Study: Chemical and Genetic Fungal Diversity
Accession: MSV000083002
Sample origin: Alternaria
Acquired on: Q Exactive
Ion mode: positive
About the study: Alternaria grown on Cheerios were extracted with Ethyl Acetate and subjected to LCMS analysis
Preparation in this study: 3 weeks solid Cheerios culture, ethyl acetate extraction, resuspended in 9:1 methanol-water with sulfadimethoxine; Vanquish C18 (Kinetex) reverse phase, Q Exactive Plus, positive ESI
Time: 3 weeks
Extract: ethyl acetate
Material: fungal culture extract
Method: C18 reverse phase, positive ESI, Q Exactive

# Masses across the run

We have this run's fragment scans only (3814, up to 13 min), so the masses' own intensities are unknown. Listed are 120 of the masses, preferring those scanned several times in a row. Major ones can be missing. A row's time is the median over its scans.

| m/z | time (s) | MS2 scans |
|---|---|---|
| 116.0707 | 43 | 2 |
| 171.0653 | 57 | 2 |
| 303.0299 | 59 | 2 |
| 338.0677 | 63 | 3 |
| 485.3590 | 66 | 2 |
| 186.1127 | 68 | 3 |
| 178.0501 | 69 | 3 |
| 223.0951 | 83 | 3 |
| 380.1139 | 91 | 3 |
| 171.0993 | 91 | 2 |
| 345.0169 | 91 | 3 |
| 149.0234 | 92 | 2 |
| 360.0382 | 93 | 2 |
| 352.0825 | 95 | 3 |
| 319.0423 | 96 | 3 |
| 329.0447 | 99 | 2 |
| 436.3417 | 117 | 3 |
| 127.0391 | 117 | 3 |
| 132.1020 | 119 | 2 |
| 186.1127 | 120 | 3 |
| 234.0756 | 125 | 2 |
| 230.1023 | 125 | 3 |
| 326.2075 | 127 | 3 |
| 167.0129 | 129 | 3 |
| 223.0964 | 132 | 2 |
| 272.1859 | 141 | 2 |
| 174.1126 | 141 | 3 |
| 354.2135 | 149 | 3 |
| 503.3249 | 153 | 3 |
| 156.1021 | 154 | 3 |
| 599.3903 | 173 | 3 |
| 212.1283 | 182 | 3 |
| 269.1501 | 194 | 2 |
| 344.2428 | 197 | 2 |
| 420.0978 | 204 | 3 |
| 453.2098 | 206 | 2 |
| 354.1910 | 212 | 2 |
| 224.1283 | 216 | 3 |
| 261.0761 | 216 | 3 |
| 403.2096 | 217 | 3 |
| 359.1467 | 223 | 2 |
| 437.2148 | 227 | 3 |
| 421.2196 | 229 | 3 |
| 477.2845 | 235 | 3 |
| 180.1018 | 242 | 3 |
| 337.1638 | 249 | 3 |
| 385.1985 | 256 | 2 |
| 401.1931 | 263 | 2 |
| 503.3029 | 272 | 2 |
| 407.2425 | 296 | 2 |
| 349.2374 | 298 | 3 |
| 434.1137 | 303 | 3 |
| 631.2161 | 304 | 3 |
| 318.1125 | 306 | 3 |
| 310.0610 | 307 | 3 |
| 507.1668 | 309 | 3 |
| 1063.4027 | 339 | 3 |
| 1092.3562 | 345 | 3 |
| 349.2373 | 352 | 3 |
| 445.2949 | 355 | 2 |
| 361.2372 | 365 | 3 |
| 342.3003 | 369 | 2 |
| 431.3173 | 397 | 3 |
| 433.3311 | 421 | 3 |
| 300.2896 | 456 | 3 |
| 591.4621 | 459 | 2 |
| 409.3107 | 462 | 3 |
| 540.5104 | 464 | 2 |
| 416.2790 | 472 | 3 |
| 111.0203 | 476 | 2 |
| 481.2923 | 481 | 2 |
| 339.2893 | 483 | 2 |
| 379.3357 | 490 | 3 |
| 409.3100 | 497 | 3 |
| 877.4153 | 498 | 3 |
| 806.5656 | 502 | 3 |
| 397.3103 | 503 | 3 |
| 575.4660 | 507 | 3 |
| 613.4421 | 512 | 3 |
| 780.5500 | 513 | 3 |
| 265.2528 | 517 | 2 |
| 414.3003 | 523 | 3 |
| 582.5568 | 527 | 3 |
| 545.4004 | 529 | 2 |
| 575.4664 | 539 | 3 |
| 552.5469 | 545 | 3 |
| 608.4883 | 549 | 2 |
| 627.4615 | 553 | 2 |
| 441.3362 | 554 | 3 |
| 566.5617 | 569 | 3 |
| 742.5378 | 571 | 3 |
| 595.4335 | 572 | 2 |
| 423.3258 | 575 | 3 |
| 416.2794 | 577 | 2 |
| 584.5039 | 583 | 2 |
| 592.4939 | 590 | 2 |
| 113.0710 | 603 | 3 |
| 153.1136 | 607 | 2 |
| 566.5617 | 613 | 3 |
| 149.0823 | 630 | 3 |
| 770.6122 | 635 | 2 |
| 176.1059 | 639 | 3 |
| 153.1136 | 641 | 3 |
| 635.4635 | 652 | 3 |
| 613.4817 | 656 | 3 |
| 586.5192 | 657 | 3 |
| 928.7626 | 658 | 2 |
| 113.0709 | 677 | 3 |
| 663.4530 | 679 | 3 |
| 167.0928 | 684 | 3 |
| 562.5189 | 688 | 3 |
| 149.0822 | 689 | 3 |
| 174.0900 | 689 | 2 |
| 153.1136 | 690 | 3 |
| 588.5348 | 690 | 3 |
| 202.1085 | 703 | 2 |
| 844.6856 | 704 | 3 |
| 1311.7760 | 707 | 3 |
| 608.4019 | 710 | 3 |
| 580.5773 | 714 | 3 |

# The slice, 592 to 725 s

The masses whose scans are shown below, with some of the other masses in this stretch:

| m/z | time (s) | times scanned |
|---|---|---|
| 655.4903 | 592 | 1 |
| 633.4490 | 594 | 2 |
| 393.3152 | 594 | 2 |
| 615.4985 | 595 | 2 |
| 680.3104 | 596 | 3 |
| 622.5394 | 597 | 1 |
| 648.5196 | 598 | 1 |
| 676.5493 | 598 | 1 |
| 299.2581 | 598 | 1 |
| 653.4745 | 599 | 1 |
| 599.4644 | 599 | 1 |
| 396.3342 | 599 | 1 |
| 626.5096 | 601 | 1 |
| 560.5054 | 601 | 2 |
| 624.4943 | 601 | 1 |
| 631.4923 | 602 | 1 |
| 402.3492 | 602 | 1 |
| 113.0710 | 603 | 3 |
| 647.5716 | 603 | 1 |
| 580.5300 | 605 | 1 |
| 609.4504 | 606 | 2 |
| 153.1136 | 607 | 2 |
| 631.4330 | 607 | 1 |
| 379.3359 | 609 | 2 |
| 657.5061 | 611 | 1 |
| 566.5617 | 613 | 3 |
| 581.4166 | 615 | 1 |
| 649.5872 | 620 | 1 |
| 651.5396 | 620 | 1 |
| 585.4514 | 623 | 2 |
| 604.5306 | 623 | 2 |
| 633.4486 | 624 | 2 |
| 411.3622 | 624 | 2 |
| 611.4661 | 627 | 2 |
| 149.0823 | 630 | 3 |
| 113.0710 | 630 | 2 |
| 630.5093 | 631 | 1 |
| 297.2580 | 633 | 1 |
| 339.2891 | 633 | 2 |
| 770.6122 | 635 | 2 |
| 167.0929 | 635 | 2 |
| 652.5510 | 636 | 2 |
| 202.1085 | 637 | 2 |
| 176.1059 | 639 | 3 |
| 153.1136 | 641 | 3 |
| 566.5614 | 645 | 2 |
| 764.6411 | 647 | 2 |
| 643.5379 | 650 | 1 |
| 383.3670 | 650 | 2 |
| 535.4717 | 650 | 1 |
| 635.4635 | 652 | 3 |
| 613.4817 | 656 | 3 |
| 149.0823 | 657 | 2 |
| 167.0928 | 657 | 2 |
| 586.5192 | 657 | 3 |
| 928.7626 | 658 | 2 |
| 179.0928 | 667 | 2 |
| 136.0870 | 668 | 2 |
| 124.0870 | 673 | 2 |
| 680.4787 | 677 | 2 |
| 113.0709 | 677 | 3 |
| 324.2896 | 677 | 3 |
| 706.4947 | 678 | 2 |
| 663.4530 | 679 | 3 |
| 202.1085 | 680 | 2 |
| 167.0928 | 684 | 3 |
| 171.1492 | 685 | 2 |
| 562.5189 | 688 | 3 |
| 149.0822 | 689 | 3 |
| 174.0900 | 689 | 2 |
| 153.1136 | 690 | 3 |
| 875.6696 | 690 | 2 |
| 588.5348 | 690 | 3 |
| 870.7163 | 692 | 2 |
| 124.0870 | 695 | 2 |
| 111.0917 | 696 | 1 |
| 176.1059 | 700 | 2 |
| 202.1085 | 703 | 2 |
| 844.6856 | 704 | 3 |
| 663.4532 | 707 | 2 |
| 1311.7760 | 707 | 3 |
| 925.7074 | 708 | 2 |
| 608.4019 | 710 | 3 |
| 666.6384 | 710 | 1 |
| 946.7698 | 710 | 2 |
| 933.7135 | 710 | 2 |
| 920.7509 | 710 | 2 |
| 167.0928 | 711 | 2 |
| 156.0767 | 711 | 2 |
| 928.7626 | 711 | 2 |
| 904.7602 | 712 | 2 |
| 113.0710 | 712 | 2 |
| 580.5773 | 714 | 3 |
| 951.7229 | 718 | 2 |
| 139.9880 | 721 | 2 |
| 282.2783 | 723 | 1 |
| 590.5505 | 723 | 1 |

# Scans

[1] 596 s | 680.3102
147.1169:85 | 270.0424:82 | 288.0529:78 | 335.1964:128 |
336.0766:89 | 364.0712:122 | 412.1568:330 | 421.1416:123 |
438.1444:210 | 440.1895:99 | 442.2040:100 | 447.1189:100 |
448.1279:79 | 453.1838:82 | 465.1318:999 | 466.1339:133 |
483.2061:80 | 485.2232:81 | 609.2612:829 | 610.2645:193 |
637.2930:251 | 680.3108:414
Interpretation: By mass alone: 147.1169 C11H15+. No confident formula. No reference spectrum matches.

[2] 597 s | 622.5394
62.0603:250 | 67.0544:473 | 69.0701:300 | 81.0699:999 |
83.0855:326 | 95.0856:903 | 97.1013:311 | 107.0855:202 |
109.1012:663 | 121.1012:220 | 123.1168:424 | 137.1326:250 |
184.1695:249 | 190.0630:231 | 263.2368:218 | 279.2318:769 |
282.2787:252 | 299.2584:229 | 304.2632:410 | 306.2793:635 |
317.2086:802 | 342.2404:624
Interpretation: Tentative composition C38H72NO5+. A better scan would help confirm this.
Peaks:
- 306.2793 C20H36NO+
- 304.2632 C20H34NO+
- 299.2584 C18H35O3+
- 282.2787 C18H36NO+
- 279.2318 C18H31O2+
- 263.2368 C18H31O+
- 190.0630 C11H10O3+•
- 184.1695 C11H22NO+
- 137.1326 C10H17+
- 123.1168 C9H15+
- 121.1012 C9H13+
- 109.1012 C8H13+
- 107.0855 C8H11+
- 97.1013 C7H13+
- 95.0856 C7H11+
- 83.0855 C6H11+
- 81.0699 C6H9+
- 69.0701 C5H9+
- 67.0544 C5H7+

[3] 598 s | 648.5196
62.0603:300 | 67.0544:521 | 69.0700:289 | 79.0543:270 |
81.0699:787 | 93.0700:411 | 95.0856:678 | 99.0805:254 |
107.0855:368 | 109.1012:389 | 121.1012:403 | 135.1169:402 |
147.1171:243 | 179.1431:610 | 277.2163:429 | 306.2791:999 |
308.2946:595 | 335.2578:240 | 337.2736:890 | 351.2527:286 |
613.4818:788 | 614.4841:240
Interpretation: Tentative composition C39H70NO6+.
Peaks:
- 613.4818 C39H65O5+ loss of H2O + NH3
- 351.2527 C21H35O4+
- 337.2736 C21H37O3+
- 335.2578 C21H35O3+
- 308.2946 C20H38NO+
- 306.2791 C20H36NO+
- 277.2163 C18H29O2+
- 179.1431 C12H19O+
- 147.1171 C11H15+
- 135.1169 C10H15+
- 121.1012 C9H13+
- 109.1012 C8H13+
- 107.0855 C8H11+
- 99.0805 C6H11O+
- 95.0856 C7H11+
- 93.0700 C7H9+
- 81.0699 C6H9+
- 79.0543 C6H7+
- 69.0700 C5H9+
- 67.0544 C5H7+

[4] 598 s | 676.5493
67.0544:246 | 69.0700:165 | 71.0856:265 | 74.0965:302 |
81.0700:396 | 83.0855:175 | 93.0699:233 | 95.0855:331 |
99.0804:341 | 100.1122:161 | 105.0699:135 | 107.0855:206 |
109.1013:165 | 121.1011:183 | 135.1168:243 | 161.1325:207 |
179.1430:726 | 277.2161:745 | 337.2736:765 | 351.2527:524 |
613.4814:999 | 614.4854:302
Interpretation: By mass alone: 161.1325 C12H17+, 135.1168 C10H15+, 121.1011 C9H13+, 109.1013 C8H13+, 107.0855 C8H11+, 105.0699 C8H9+, 100.1122 C6H14N+, 99.0804 C6H11O+, 95.0855 C7H11+, 93.0699 C7H9+, 83.0855 C6H11+, 81.0700 C6H9+, 74.0965 C4H12N+, 71.0856 C5H11+, 69.0700 C5H9+, 67.0544 C5H7+. Ranked ion formulas (unconfirmed): C41H74NO6+, score 0.47. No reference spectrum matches.

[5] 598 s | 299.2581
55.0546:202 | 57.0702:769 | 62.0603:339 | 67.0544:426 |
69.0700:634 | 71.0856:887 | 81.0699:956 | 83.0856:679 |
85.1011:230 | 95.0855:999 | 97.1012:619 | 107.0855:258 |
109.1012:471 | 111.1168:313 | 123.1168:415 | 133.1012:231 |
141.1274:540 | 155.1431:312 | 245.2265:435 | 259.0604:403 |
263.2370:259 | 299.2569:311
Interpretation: Ion C18H35O3+, likely [M+H]+ of C18H34O3; structure open.
Peaks:
- 299.2569 C18H35O3+ precursor
- 263.2370 C18H31O+ loss of 2 H2O
- 245.2265 C18H29+ loss of 3 H2O
- 155.1431 C10H19O+
- 141.1274 C9H17O+
- 133.1012 C10H13+
- 123.1168 C9H15+
- 111.1168 C8H15+
- 109.1012 C8H13+
- 107.0855 C8H11+
- 97.1012 C7H13+
- 95.0855 C7H11+
- 85.1011 C6H13+
- 83.0856 C6H11+
- 81.0699 C6H9+
- 71.0856 C5H11+
- 69.0700 C5H9+
- 67.0544 C5H7+
- 57.0702 C4H9+
- 55.0546 C4H7+
Possible structures for C18H34O3 [M+H]+ (probability):
- 9-Oxooctadecanoic acid, CCCCCCCCCC(=O)CCCCCCCC(=O)O (46%)
- 10-Oxooctadecanoic acid, CCCCCCCCC(=O)CCCCCCCCC(=O)O (5%)
- FA 18:1+1O, CCCCCCCCC1OC1CCCCCCCC(=O)O (4%)
- something else (45%)

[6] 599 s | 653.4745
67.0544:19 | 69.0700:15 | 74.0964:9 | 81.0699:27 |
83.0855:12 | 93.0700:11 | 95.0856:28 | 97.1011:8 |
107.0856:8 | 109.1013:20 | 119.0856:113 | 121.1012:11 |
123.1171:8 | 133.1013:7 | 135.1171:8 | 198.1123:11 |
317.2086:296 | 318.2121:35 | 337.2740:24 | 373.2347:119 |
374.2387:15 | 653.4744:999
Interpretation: Tentative composition C39H66NaO6+.
Peaks:
- 653.4744 C39H66NaO6+ precursor
- 373.2347 C21H34NaO4+
- 337.2740 C21H37O3+
- 317.2086 C18H30NaO3+
- 119.0856 C9H11+
- 109.1013 C8H13+
- 95.0856 C7H11+
- 83.0855 C6H11+
- 81.0699 C6H9+
- 69.0700 C5H9+
- 67.0544 C5H7+

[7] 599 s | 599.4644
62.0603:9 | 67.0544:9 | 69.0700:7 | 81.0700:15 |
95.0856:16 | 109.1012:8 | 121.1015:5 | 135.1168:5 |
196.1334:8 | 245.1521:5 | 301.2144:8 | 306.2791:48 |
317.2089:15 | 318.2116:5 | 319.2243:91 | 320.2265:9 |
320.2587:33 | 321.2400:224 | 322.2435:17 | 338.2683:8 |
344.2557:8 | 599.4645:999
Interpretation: Tentative composition C36H64NaO5+.
Peaks:
- 599.4645 C36H64NaO5+ precursor
- 321.2400 C18H34NaO3+
- 319.2243 C18H32NaO3+
- 317.2089 C18H30NaO3+
- 95.0856 C7H11+
- 81.0700 C6H9+
- 67.0544 C5H7+

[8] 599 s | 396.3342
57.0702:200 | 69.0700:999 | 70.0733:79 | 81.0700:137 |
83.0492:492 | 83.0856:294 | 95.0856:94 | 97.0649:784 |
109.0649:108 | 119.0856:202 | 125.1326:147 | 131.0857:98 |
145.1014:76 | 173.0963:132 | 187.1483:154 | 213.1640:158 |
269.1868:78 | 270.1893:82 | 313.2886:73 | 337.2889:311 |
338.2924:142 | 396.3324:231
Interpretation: By mass alone: 145.1014 C11H13+, 131.0857 C10H11+, 125.1326 C9H17+, 119.0856 C9H11+, 109.0649 C7H9O+, 97.0649 C6H9O+, 95.0856 C7H11+, 83.0856 C6H11+, 83.0492 C5H7O+, 81.0700 C6H9+, 69.0700 C5H9+, 57.0702 C4H9+. No confident formula. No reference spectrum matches.

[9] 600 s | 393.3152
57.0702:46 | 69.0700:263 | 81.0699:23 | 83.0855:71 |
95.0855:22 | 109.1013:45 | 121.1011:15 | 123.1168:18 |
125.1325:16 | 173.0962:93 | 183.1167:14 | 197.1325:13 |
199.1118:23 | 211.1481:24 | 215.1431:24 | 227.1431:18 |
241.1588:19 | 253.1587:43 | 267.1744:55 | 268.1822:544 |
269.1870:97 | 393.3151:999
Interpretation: [M+H]+ of C28H40O; best candidate, uncertain: Ergosta-4,6,8(14),22-tetraen-3-one, CC(C)C(C)C=CC(C)C1CCC2=C3C=CC4=CC(=O)CCC4(C)C3CCC21C.
Peaks:
- 393.3151 C28H41O+ precursor
- 268.1822 C19H24O+•
- 267.1744 C19H23O+
- 253.1587 C18H21O+
- 215.1431 C15H19O+
- 211.1481 C16H19+
- 199.1118 C14H15O+
- 173.0962 C12H13O+
- 109.1013 C8H13+
- 95.0855 C7H11+
- 83.0855 C6H11+
- 81.0699 C6H9+
- 69.0700 C5H9+
- 57.0702 C4H9+
Possible structures for C28H40O [M+H]+ (probability):
- Ergosta-4,6,8(14),22-tetraen-3-one, CC(C)C(C)C=CC(C)C1CCC2=C3C=CC4=CC(=O)CCC4(C)C3CCC21C (68%)
- something else (32%)

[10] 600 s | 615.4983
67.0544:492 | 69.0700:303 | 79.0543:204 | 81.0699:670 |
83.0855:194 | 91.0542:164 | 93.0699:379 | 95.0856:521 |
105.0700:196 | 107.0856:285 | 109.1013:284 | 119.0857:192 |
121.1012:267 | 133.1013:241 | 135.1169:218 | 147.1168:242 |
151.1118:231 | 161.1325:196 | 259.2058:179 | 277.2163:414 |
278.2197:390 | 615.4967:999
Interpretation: Ion C39H67O5+, likely [M+H]+ of C39H66O5; structure open. A better scan would help confirm this.
Peaks:
- 615.4967 C39H67O5+ precursor
- 277.2163 C18H29O2+
- 259.2058 C18H27O+
- 161.1325 C12H17+
- 151.1118 C10H15O+
- 147.1168 C11H15+
- 135.1169 C10H15+
- 133.1013 C10H13+
- 121.1012 C9H13+
- 119.0857 C9H11+
- 109.1013 C8H13+
- 107.0856 C8H11+
- 105.0700 C8H9+
- 95.0856 C7H11+
- 93.0699 C7H9+
- 91.0542 C7H7+
- 83.0855 C6H11+
- 81.0699 C6H9+
- 79.0543 C6H7+
- 69.0700 C5H9+
- 67.0544 C5H7+

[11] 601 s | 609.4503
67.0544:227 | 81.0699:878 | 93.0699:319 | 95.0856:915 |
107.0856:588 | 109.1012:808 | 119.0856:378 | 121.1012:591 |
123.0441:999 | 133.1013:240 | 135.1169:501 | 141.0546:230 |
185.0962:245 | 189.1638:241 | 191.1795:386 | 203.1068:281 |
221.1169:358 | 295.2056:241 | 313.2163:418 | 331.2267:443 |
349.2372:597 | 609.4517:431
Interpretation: Ranked ion formulas (unconfirmed): C39H61O5+, score 0.87. If right, neutral C39H60O5, [M+H]+. If C39H61O5+: fragments: 349.2372 C21H33O4+, 331.2267 C21H31O3+, 313.2163 C21H29O2+, 295.2056 C21H27O+, 221.1169 C13H17O3+, 203.1068 C13H15O2+, 191.1795 C14H23+, 189.1638 C14H21+, 185.0962 C13H13O+, 141.0546 C7H9O3+, 135.1169 C10H15+, 133.1013 C10H13+, 123.0441 C7H7O2+, 121.1012 C9H13+, 119.0856 C9H11+, 109.1012 C8H13+, 107.0856 C8H11+, 95.0856 C7H11+, 93.0699 C7H9+, 81.0699 C6H9+, 67.0544 C5H7+. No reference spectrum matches. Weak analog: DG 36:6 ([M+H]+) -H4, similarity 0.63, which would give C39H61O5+.

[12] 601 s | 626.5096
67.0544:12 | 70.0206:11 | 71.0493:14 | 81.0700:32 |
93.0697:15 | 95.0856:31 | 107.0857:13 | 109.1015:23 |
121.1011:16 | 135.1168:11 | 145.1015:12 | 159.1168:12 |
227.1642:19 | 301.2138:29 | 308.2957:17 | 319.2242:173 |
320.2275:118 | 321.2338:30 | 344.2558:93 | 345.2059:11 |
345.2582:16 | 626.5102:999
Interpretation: By mass alone: 159.1168 C12H15+, 145.1015 C11H13+, 135.1168 C10H15+, 121.1011 C9H13+, 109.1015 C8H13+, 107.0857 C8H11+, 95.0856 C7H11+, 93.0697 C7H9+, 81.0700 C6H9+, 71.0493 C4H7O+, 67.0544 C5H7+. No confident formula. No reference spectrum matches.

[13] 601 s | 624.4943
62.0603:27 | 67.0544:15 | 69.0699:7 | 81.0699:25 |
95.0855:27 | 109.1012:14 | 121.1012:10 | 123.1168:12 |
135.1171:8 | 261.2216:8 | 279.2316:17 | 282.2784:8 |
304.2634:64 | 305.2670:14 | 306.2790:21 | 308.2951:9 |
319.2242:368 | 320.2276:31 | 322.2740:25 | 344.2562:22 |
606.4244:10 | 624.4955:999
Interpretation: Tentative composition C38H67NNaO4+. Another ion of the same compound would help confirm this.
Peaks:
- 624.4955 C38H67NNaO4+ precursor
- 344.2562 C20H35NNaO2+
- 322.2740 C20H36NO2+
- 319.2242 C18H32NaO3+
- 306.2790 C20H36NO+
- 304.2634 C20H34NO+
- 279.2316 C18H31O2+
- 95.0855 C7H11+
- 81.0699 C6H9+
- 67.0544 C5H7+
- 62.0603 C2H8NO+

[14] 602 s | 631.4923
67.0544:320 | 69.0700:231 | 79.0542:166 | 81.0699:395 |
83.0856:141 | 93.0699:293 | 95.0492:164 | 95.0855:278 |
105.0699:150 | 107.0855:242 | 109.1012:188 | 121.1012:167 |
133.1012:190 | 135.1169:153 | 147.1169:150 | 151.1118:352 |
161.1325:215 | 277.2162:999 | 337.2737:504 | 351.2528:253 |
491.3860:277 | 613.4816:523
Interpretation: Tentative composition C39H67O6+.
Peaks:
- 613.4816 C39H65O5+ loss of H2O
- 351.2528 C21H35O4+
- 337.2737 C21H37O3+
- 277.2162 C18H29O2+
- 161.1325 C12H17+
- 151.1118 C10H15O+
- 147.1169 C11H15+
- 135.1169 C10H15+
- 133.1012 C10H13+
- 121.1012 C9H13+
- 109.1012 C8H13+
- 107.0855 C8H11+
- 105.0699 C8H9+
- 95.0855 C7H11+
- 95.0492 C6H7O+
- 93.0699 C7H9+
- 83.0856 C6H11+
- 81.0699 C6H9+
- 79.0542 C6H7+
- 69.0700 C5H9+
- 67.0544 C5H7+

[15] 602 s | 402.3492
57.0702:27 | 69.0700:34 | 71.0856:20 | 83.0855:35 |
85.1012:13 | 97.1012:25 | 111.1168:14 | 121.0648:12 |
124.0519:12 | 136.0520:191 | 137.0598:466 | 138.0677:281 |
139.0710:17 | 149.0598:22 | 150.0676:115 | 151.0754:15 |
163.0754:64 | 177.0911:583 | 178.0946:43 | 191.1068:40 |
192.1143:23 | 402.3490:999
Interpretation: By mass alone: 137.0598 C8H9O2+, 83.0855 C6H11+, 69.0700 C5H9+. No confident formula. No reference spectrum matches.

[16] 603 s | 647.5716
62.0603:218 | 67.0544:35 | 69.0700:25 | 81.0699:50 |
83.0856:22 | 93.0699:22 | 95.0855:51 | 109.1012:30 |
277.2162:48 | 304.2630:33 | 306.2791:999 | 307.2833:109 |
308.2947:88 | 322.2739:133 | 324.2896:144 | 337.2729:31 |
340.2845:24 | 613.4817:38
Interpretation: Ranked ion formulas (unconfirmed): C40H75N2O4+, score 0.54. If C40H75N2O4+: assigned ions: 324.2896 C20H38NO2+, 322.2739 C20H36NO2+, 308.2947 C20H38NO+, 306.2791 C20H36NO+, 277.2162 C18H29O2+, 95.0855 C7H11+, 81.0699 C6H9+, 62.0603 C2H8NO+. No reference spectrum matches.

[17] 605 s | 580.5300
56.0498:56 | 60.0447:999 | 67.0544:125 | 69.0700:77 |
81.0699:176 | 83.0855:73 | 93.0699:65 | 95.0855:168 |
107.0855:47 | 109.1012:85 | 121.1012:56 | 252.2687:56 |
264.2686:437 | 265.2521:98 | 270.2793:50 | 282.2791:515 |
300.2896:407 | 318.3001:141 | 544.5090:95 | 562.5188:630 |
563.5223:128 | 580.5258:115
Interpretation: Tentatively the lipid Cer 36:2;O3 (C36H69NO4, [M+H]+).
Peaks:
- 580.5258 C36H70NO4+ precursor
- 562.5188 C36H68NO3+ loss of H2O
- 544.5090 C36H66NO2+ loss of 2 H2O
- 318.3001 C18H40NO3+
- 300.2896 C18H38NO2+
- 282.2791 C18H36NO+
- 270.2793 C17H36NO+
- 265.2521 C18H33O+
- 264.2686 C18H34N+
- 252.2687 C17H34N+
- 121.1012 C9H13+
- 109.1012 C8H13+
- 107.0855 C8H11+
- 95.0855 C7H11+
- 93.0699 C7H9+
- 83.0855 C6H11+
- 81.0699 C6H9+
- 69.0700 C5H9+
- 67.0544 C5H7+
- 60.0447 C2H6NO+
- 56.0498 C3H6N+

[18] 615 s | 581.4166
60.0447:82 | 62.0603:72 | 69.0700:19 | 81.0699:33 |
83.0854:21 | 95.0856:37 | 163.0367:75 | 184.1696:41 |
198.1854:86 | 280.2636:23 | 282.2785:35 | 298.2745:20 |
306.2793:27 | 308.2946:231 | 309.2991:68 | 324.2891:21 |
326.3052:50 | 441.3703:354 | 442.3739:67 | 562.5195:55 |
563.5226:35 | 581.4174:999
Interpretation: Ion formula C35H58NaO5+; adduct and structure open. Another ion of the same compound would help confirm this.

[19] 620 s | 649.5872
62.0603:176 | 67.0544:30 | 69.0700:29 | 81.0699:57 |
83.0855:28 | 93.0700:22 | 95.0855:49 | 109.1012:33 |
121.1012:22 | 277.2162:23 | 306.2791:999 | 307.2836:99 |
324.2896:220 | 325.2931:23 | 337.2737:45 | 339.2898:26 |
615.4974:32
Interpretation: By mass alone: 81.0699 C6H9+, 62.0603 C2H8NO+. Ranked ion formulas (unconfirmed): C40H77N2O4+, score 0.32. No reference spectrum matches.

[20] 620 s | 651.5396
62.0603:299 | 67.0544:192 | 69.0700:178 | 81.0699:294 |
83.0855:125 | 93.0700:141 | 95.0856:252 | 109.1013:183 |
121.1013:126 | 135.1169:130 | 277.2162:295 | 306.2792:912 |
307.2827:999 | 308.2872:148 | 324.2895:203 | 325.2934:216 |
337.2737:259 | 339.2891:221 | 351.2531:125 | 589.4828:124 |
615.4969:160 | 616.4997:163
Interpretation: Ion formula C39H72NO6+; adduct and structure open. Likely class: Glycerolipids. The selected precursor is its M+1 isotope peak.

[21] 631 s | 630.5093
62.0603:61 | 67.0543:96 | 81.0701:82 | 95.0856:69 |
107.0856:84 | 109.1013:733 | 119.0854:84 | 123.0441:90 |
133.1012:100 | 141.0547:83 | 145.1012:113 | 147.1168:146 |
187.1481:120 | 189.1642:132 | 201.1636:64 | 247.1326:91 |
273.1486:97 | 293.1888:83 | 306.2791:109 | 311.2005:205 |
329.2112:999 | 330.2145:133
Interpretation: Ion C39H68NO5+, likely [M+NH4]+ of C39H64O5; structure open.
Peaks:
- 329.2112 C21H29O3+
- 311.2005 C21H27O2+
- 306.2791 C20H36NO+
- 273.1486 C17H21O3+
- 247.1326 C15H19O3+
- 201.1636 C15H21+
- 189.1642 C14H21+
- 187.1481 C14H19+
- 147.1168 C11H15+
- 145.1012 C11H13+
- 141.0547 C7H9O3+
- 133.1012 C10H13+
- 123.0441 C7H7O2+
- 119.0854 C9H11+
- 109.1013 C8H13+
- 107.0856 C8H11+
- 95.0856 C7H11+
- 81.0701 C6H9+
- 67.0543 C5H7+

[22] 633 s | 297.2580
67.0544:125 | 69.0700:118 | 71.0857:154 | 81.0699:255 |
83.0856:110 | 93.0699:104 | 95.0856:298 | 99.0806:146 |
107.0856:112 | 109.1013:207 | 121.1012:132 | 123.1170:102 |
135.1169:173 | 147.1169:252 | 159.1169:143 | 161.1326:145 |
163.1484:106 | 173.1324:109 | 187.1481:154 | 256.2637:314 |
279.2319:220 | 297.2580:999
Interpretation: Ion formula C22H33+; adduct and structure open.
Peaks:
- 297.2580 C22H33+ precursor
- 187.1481 C14H19+
- 173.1324 C13H17+
- 163.1484 C12H19+
- 161.1326 C12H17+
- 159.1169 C12H15+
- 147.1169 C11H15+
- 135.1169 C10H15+
- 123.1170 C9H15+
- 121.1012 C9H13+
- 109.1013 C8H13+
- 107.0856 C8H11+
- 95.0856 C7H11+
- 93.0699 C7H9+
- 83.0856 C6H11+
- 81.0699 C6H9+
- 71.0857 C5H11+
- 69.0700 C5H9+
- 67.0544 C5H7+

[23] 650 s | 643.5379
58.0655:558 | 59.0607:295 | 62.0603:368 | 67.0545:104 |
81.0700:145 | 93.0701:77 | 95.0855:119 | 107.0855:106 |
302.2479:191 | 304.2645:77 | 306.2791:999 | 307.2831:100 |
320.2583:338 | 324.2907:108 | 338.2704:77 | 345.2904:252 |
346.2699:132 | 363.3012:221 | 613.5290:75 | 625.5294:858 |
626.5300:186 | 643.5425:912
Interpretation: By mass alone: 107.0855 C8H11+, 95.0855 C7H11+, 93.0701 C7H9+, 81.0700 C6H9+, 67.0545 C5H7+, 62.0603 C2H8NO+, 59.0607 C2H7N2+, 58.0655 C3H8N+. No confident formula. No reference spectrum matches.

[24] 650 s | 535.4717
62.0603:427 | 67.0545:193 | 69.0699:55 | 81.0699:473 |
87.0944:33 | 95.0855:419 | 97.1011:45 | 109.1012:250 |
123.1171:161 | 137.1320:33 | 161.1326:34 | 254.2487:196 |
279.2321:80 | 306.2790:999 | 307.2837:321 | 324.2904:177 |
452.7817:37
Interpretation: By mass alone: 123.1171 C9H15+, 109.1012 C8H13+, 95.0855 C7H11+, 81.0699 C6H9+, 69.0699 C5H9+, 67.0545 C5H7+, 62.0603 C2H8NO+. No confident formula. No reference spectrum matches.

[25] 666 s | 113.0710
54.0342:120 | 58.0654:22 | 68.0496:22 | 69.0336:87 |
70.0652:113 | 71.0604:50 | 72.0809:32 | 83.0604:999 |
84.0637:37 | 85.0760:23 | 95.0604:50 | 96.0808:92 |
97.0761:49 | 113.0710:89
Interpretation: Ion formula C5H9N2O+; adduct and structure open.
Peaks:
- 113.0710 C5H9N2O+ precursor
- 95.0604 C5H7N2+ loss of H2O
- 83.0604 C4H7N2+ loss of CH2O
- 71.0604 C3H7N2+ loss of C2H2O
- 70.0652 C4H8N+ loss of HNCO
- 69.0336 C4H5O+ loss of CH4N2
- 54.0342 C3H4N+ loss of C2H5NO

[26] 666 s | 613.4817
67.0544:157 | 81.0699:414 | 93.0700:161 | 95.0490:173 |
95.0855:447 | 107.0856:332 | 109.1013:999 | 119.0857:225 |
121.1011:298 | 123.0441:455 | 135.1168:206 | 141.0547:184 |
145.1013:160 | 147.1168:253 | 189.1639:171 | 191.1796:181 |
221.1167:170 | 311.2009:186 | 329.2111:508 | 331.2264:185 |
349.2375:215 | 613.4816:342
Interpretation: Tentative composition C39H65O5+.
Peaks:
- 613.4816 C39H65O5+ precursor
- 349.2375 C21H33O4+
- 331.2264 C21H31O3+
- 329.2111 C21H29O3+
- 311.2009 C21H27O2+
- 221.1167 C13H17O3+
- 191.1796 C14H23+
- 189.1639 C14H21+
- 147.1168 C11H15+
- 145.1013 C11H13+
- 141.0547 C7H9O3+
- 135.1168 C10H15+
- 123.0441 C7H7O2+
- 121.1011 C9H13+
- 119.0857 C9H11+
- 109.1013 C8H13+
- 107.0856 C8H11+
- 95.0855 C7H11+
- 95.0490 C6H7O+
- 93.0700 C7H9+
- 81.0699 C6H9+
- 67.0544 C5H7+

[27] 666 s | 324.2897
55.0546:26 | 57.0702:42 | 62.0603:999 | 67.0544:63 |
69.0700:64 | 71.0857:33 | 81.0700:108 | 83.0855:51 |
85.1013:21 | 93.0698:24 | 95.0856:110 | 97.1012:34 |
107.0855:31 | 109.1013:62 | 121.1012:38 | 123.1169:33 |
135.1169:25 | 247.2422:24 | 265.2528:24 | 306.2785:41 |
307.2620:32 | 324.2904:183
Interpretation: Ion formula C20H38NO2+; adduct and structure open.
Peaks:
- 324.2904 C20H38NO2+ precursor
- 306.2785 C20H36NO+ loss of H2O
- 109.1013 C8H13+
- 95.0856 C7H11+
- 83.0855 C6H11+
- 81.0700 C6H9+
- 69.0700 C5H9+
- 67.0544 C5H7+
- 62.0603 C2H8NO+
- 57.0702 C4H9+

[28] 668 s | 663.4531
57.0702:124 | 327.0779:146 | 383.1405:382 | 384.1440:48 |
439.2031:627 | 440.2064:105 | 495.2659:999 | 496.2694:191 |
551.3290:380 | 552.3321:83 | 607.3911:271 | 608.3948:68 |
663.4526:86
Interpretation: Putatively Tris(2,4-di-tert-butylphenyl)phosphate (C42H63O4P, [M+H]+): CC(C)(C)c1ccc(OP(=O)(Oc2ccc(C(C)(C)C)cc2C(C)(C)C)Oc2ccc(C(C)(C)C)cc2C(C)(C)C)c(C(C)(C)C)c1.
Peaks:
- 663.4526 C42H64O4P+ precursor
- 607.3911 C38H56O4P+ loss of C4H8
- 551.3290 C34H48O4P+
- 495.2659 C30H40O4P+
- 439.2031 C26H32O4P+
- 383.1405 C22H24O4P+
- 327.0779 C18H16O4P+

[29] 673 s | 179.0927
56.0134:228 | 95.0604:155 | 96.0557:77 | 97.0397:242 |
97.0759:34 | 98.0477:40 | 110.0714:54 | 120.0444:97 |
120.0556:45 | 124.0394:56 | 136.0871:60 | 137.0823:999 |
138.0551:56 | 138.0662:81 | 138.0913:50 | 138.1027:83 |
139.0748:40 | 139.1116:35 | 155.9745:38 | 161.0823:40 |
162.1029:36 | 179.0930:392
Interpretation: Ion formula C8H11N4O+; adduct and structure open.
Peaks:
- 179.0930 C8H11N4O+ precursor
- 161.0823 C8H9N4+ loss of H2O
- 138.0662 C6H8N3O+ loss of C2H3N
- 137.0823 C6H9N4+ loss of C2H2O
- 136.0871 C7H10N3+ loss of HNCO
- 120.0556 C6H6N3+ loss of C2H5NO
- 120.0444 C7H6NO+ loss of CH5N3
- 110.0714 C5H8N3+ loss of C3H3NO
- 97.0397 C4H5N2O+ loss of C4H6N2
- 96.0557 C4H6N3+ loss of C4H5NO
- 95.0604 C5H7N2+ loss of C3H4N2O
- 56.0134 C2H2NO+

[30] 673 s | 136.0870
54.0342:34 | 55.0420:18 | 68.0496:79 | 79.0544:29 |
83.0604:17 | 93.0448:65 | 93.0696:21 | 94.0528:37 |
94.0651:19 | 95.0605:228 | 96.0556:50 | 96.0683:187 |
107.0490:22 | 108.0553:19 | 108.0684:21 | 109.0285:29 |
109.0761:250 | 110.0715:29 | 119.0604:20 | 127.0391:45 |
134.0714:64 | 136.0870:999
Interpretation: Ion formula C7H10N3+; adduct and structure open.
Peaks:
- 136.0870 C7H10N3+ precursor
- 119.0604 C7H7N2+ loss of NH3
- 110.0715 C5H8N3+ loss of C2H2
- 109.0761 C6H9N2+ loss of HCN
- 108.0553 C5H6N3+ loss of C2H4
- 96.0556 C4H6N3+ loss of C3H4
- 95.0605 C5H7N2+ loss of C2H3N
- 94.0651 C6H8N+ loss of CH2N2
- 94.0528 C5H6N2+•
- 93.0448 C5H5N2+ loss of C2H5N
- 83.0604 C4H7N2+ loss of C3H3N
- 79.0544 C6H7+ loss of CH3N3
- 68.0496 C4H6N+ loss of C3H4N2
- 54.0342 C3H4N+ loss of C4H6N2

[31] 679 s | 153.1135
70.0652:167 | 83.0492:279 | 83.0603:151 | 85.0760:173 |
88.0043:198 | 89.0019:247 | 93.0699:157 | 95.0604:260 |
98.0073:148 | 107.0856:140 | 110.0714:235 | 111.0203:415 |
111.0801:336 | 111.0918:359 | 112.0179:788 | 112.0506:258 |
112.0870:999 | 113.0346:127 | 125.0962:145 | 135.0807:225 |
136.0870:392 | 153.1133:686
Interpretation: Ion formula C7H13N4+; adduct and structure open.
Peaks:
- 153.1133 C7H13N4+ precursor
- 136.0870 C7H10N3+ loss of NH3
- 112.0870 C5H10N3+ loss of C2H3N
- 111.0918 C6H11N2+ loss of CH2N2
- 110.0714 C5H8N3+ loss of C2H5N
- 95.0604 C5H7N2+ loss of C2H6N2
- 85.0760 C4H9N2+ loss of C3H4N2
- 83.0603 C4H7N2+ loss of C3H6N2
- 70.0652 C4H8N+ loss of C3H5N3

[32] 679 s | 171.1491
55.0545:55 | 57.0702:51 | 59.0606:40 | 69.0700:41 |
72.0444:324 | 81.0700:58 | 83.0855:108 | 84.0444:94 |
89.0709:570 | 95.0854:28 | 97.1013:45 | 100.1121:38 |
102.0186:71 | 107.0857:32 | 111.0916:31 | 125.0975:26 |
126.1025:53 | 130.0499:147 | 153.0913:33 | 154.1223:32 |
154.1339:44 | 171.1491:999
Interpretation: Ion C9H19N2O+, likely [M+H]+ of C9H18N2O; structure open.
Peaks:
- 171.1491 C9H19N2O+ precursor
- 154.1223 C9H16NO+ loss of NH3
- 111.0916 C6H11N2+ loss of C3H8O
- 107.0857 C8H11+
- 100.1121 C6H14N+ loss of C3H5NO
- 97.1013 C7H13+ loss of C2H6N2O
- 95.0854 C7H11+ loss of C2H8N2O
- 89.0709 C3H9N2O+ loss of C6H10
- 84.0444 C4H6NO+ loss of C5H13N
- 83.0855 C6H11+ loss of C3H8N2O
- 81.0700 C6H9+ loss of C3H10N2O
- 72.0444 C3H6NO+ loss of C6H13N
- 69.0700 C5H9+
- 59.0606 C2H7N2+
- 57.0702 C4H9+
- 55.0545 C4H7+
Possible structures for C9H18N2O [M+H]+ (probability):
- 3-Cyclohexyl-1,1-dimethylurea, CN(C)C(=O)NC1CCCCC1 (14%)
- something else (86%)

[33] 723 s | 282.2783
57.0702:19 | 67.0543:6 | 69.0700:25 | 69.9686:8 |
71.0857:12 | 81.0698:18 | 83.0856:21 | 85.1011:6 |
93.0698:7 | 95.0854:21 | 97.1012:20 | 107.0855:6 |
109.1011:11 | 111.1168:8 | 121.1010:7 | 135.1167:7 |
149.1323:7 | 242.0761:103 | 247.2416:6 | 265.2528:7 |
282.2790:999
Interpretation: Ion formula C18H36NO+; adduct and structure open.
Peaks:
- 282.2790 C18H36NO+ precursor
- 265.2528 C18H33O+ loss of NH3
- 247.2416 C18H31+ loss of H2O + NH3
- 149.1323 C11H17+
- 135.1167 C10H15+
- 121.1010 C9H13+
- 111.1168 C8H15+
- 109.1011 C8H13+
- 107.0855 C8H11+
- 97.1012 C7H13+
- 95.0854 C7H11+
- 93.0698 C7H9+
- 85.1011 C6H13+
- 83.0856 C6H11+
- 81.0698 C6H9+
- 71.0857 C5H11+
- 69.0700 C5H9+
- 67.0543 C5H7+
- 57.0702 C4H9+

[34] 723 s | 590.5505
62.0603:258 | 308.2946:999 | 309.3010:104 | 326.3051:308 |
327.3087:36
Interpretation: Tentatively 2-[(9Z)-octadecenoylamino]ethyl (9Z)-octadecenoate, CCCCCCCCC=CCCCCCCCC(=O)NCCOC(=O)CCCCCCCC=CCCCCCCCC or a related isomer (C38H71NO3, [M+H]+). Likely class: Fatty Acyls.
Peaks:
- 326.3051 C20H40NO2+
- 308.2946 C20H38NO+
- 62.0603 C2H8NO+
Possible structures for C38H71NO3 [M+H]+ (probability):
- 2-[(9Z)-octadecenoylamino]ethyl (9Z)-octadecenoate, CCCCCCCCC=CCCCCCCCC(=O)NCCOC(=O)CCCCCCCC=CCCCCCCCC (36%)
- something else (64%)

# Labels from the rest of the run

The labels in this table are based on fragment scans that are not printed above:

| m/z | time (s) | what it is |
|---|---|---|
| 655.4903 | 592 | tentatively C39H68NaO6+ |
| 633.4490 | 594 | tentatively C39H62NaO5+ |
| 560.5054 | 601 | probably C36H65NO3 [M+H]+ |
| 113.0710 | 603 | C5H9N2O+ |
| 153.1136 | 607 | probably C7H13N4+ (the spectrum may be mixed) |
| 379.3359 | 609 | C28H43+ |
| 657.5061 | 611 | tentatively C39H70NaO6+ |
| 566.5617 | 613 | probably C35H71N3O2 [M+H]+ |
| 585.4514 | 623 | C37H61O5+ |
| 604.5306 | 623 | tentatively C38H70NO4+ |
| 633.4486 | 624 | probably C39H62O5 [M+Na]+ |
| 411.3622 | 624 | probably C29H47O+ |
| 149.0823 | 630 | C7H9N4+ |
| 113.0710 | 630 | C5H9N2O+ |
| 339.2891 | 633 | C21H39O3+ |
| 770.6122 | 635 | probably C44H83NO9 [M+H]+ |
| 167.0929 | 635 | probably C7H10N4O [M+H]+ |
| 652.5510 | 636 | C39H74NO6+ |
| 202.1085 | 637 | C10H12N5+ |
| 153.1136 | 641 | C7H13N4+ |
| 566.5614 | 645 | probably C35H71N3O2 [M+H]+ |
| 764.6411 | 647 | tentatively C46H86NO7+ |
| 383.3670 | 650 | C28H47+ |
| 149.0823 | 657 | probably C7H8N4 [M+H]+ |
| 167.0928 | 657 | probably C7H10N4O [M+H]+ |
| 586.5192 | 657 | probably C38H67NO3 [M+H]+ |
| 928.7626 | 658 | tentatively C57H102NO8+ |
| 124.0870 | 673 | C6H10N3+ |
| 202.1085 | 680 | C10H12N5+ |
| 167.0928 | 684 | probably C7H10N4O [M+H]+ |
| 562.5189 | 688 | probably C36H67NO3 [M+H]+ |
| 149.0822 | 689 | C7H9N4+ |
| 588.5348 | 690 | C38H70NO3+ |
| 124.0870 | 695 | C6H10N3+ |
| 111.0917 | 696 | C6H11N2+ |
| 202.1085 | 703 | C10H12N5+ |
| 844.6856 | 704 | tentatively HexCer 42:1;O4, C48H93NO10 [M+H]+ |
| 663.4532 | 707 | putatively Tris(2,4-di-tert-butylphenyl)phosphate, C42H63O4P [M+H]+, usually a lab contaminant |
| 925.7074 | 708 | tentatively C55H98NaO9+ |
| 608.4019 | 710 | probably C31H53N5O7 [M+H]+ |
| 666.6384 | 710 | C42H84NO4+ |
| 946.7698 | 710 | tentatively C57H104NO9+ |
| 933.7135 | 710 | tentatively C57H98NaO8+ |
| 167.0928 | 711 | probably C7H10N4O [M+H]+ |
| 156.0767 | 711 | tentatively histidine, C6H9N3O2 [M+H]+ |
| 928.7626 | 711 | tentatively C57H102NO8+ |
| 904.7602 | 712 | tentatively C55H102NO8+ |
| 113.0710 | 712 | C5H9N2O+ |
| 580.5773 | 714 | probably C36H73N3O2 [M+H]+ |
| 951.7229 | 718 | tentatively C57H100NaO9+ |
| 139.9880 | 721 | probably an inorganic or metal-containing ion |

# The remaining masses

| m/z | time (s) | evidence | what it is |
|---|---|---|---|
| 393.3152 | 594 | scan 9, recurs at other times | tentatively Ergosta-4,6,8(14),22-tetraen-3-one, C28H40O [M+H]+ (perhaps background, or a peak's tail) |
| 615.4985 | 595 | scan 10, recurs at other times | probably C39H66O5 [M+H]+ (perhaps background, or a peak's tail) |
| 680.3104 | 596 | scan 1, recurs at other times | unknown (perhaps background, or a peak's tail) |
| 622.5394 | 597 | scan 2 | tentatively C38H72NO5+ |
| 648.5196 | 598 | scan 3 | tentatively C39H70NO6+ |
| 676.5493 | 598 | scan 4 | unknown |
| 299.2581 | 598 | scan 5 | probably C18H34O3 [M+H]+ |
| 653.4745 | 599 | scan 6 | tentatively C39H66NaO6+ |
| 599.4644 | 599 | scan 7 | tentatively C36H64NaO5+ |
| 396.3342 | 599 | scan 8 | unknown |
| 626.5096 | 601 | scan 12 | unknown |
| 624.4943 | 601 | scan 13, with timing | tentatively C38H67NNaO4+, though it may just be [M+2Na-H]+ of the molecule that gives 580.5300 (tentatively Cer 36:2;O3) |
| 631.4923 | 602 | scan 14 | tentatively C39H67O6+ |
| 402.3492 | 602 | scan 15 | unknown |
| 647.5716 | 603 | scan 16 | unknown |
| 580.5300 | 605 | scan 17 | tentatively Cer 36:2;O3, C36H69NO4 [M+H]+ |
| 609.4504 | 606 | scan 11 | unknown |
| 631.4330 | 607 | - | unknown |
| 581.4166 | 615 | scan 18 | probably C35H58NaO5+ |
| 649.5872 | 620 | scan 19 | unknown |
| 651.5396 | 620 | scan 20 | perhaps an isotope peak of C39H72NO6+ |
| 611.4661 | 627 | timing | probably [M+H]+ of the molecule that gives 633.4486 (C39H62O5) |
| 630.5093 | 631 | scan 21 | probably C39H64O5 [M+NH4]+ |
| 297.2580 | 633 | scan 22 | C22H33+ |
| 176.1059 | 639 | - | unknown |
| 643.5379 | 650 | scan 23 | unknown |
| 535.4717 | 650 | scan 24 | unknown |
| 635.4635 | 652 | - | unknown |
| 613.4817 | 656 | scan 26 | tentatively C39H65O5+ |
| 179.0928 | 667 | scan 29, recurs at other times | C8H11N4O+ (perhaps background, or a peak's tail) |
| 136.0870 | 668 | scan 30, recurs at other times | C7H10N3+ (perhaps background, or a peak's tail) |
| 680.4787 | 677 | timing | probably [M+NH4]+ of the molecule that gives 663.4530 (putatively Tris(2,4-di-tert-butylphenyl)phosphate), usually a lab contaminant |
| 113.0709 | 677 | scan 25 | C5H9N2O+ |
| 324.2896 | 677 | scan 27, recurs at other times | C20H38NO2+ (perhaps background, or a peak's tail) |
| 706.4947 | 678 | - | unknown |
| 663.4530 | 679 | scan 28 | putatively Tris(2,4-di-tert-butylphenyl)phosphate, C42H63O4P [M+H]+, usually a lab contaminant |
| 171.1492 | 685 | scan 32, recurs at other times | probably C9H18N2O [M+H]+ (perhaps background, or a peak's tail) |
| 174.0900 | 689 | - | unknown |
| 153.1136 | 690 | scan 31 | C7H13N4+ |
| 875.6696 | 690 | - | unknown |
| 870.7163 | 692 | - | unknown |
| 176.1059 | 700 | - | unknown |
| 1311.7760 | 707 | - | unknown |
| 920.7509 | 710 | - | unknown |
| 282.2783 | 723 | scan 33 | C18H36NO+ |
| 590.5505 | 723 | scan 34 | tentatively 2-[(9Z)-octadecenoylamino]ethyl (9Z)-octadecenoate or an isomer, C38H71NO3 [M+H]+ |

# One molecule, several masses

- At 624 s, 2 masses probably come from one molecule, C39H62O5: 633.4486 [M+Na]+ and 611.4661 [M+H]+.
- At 679 s, 2 masses probably come from one molecule, putatively Tris(2,4-di-tert-butylphenyl)phosphate (C42H63O4P), usually a lab contaminant: 663.4530 [M+H]+ and 680.4787 [M+NH4]+.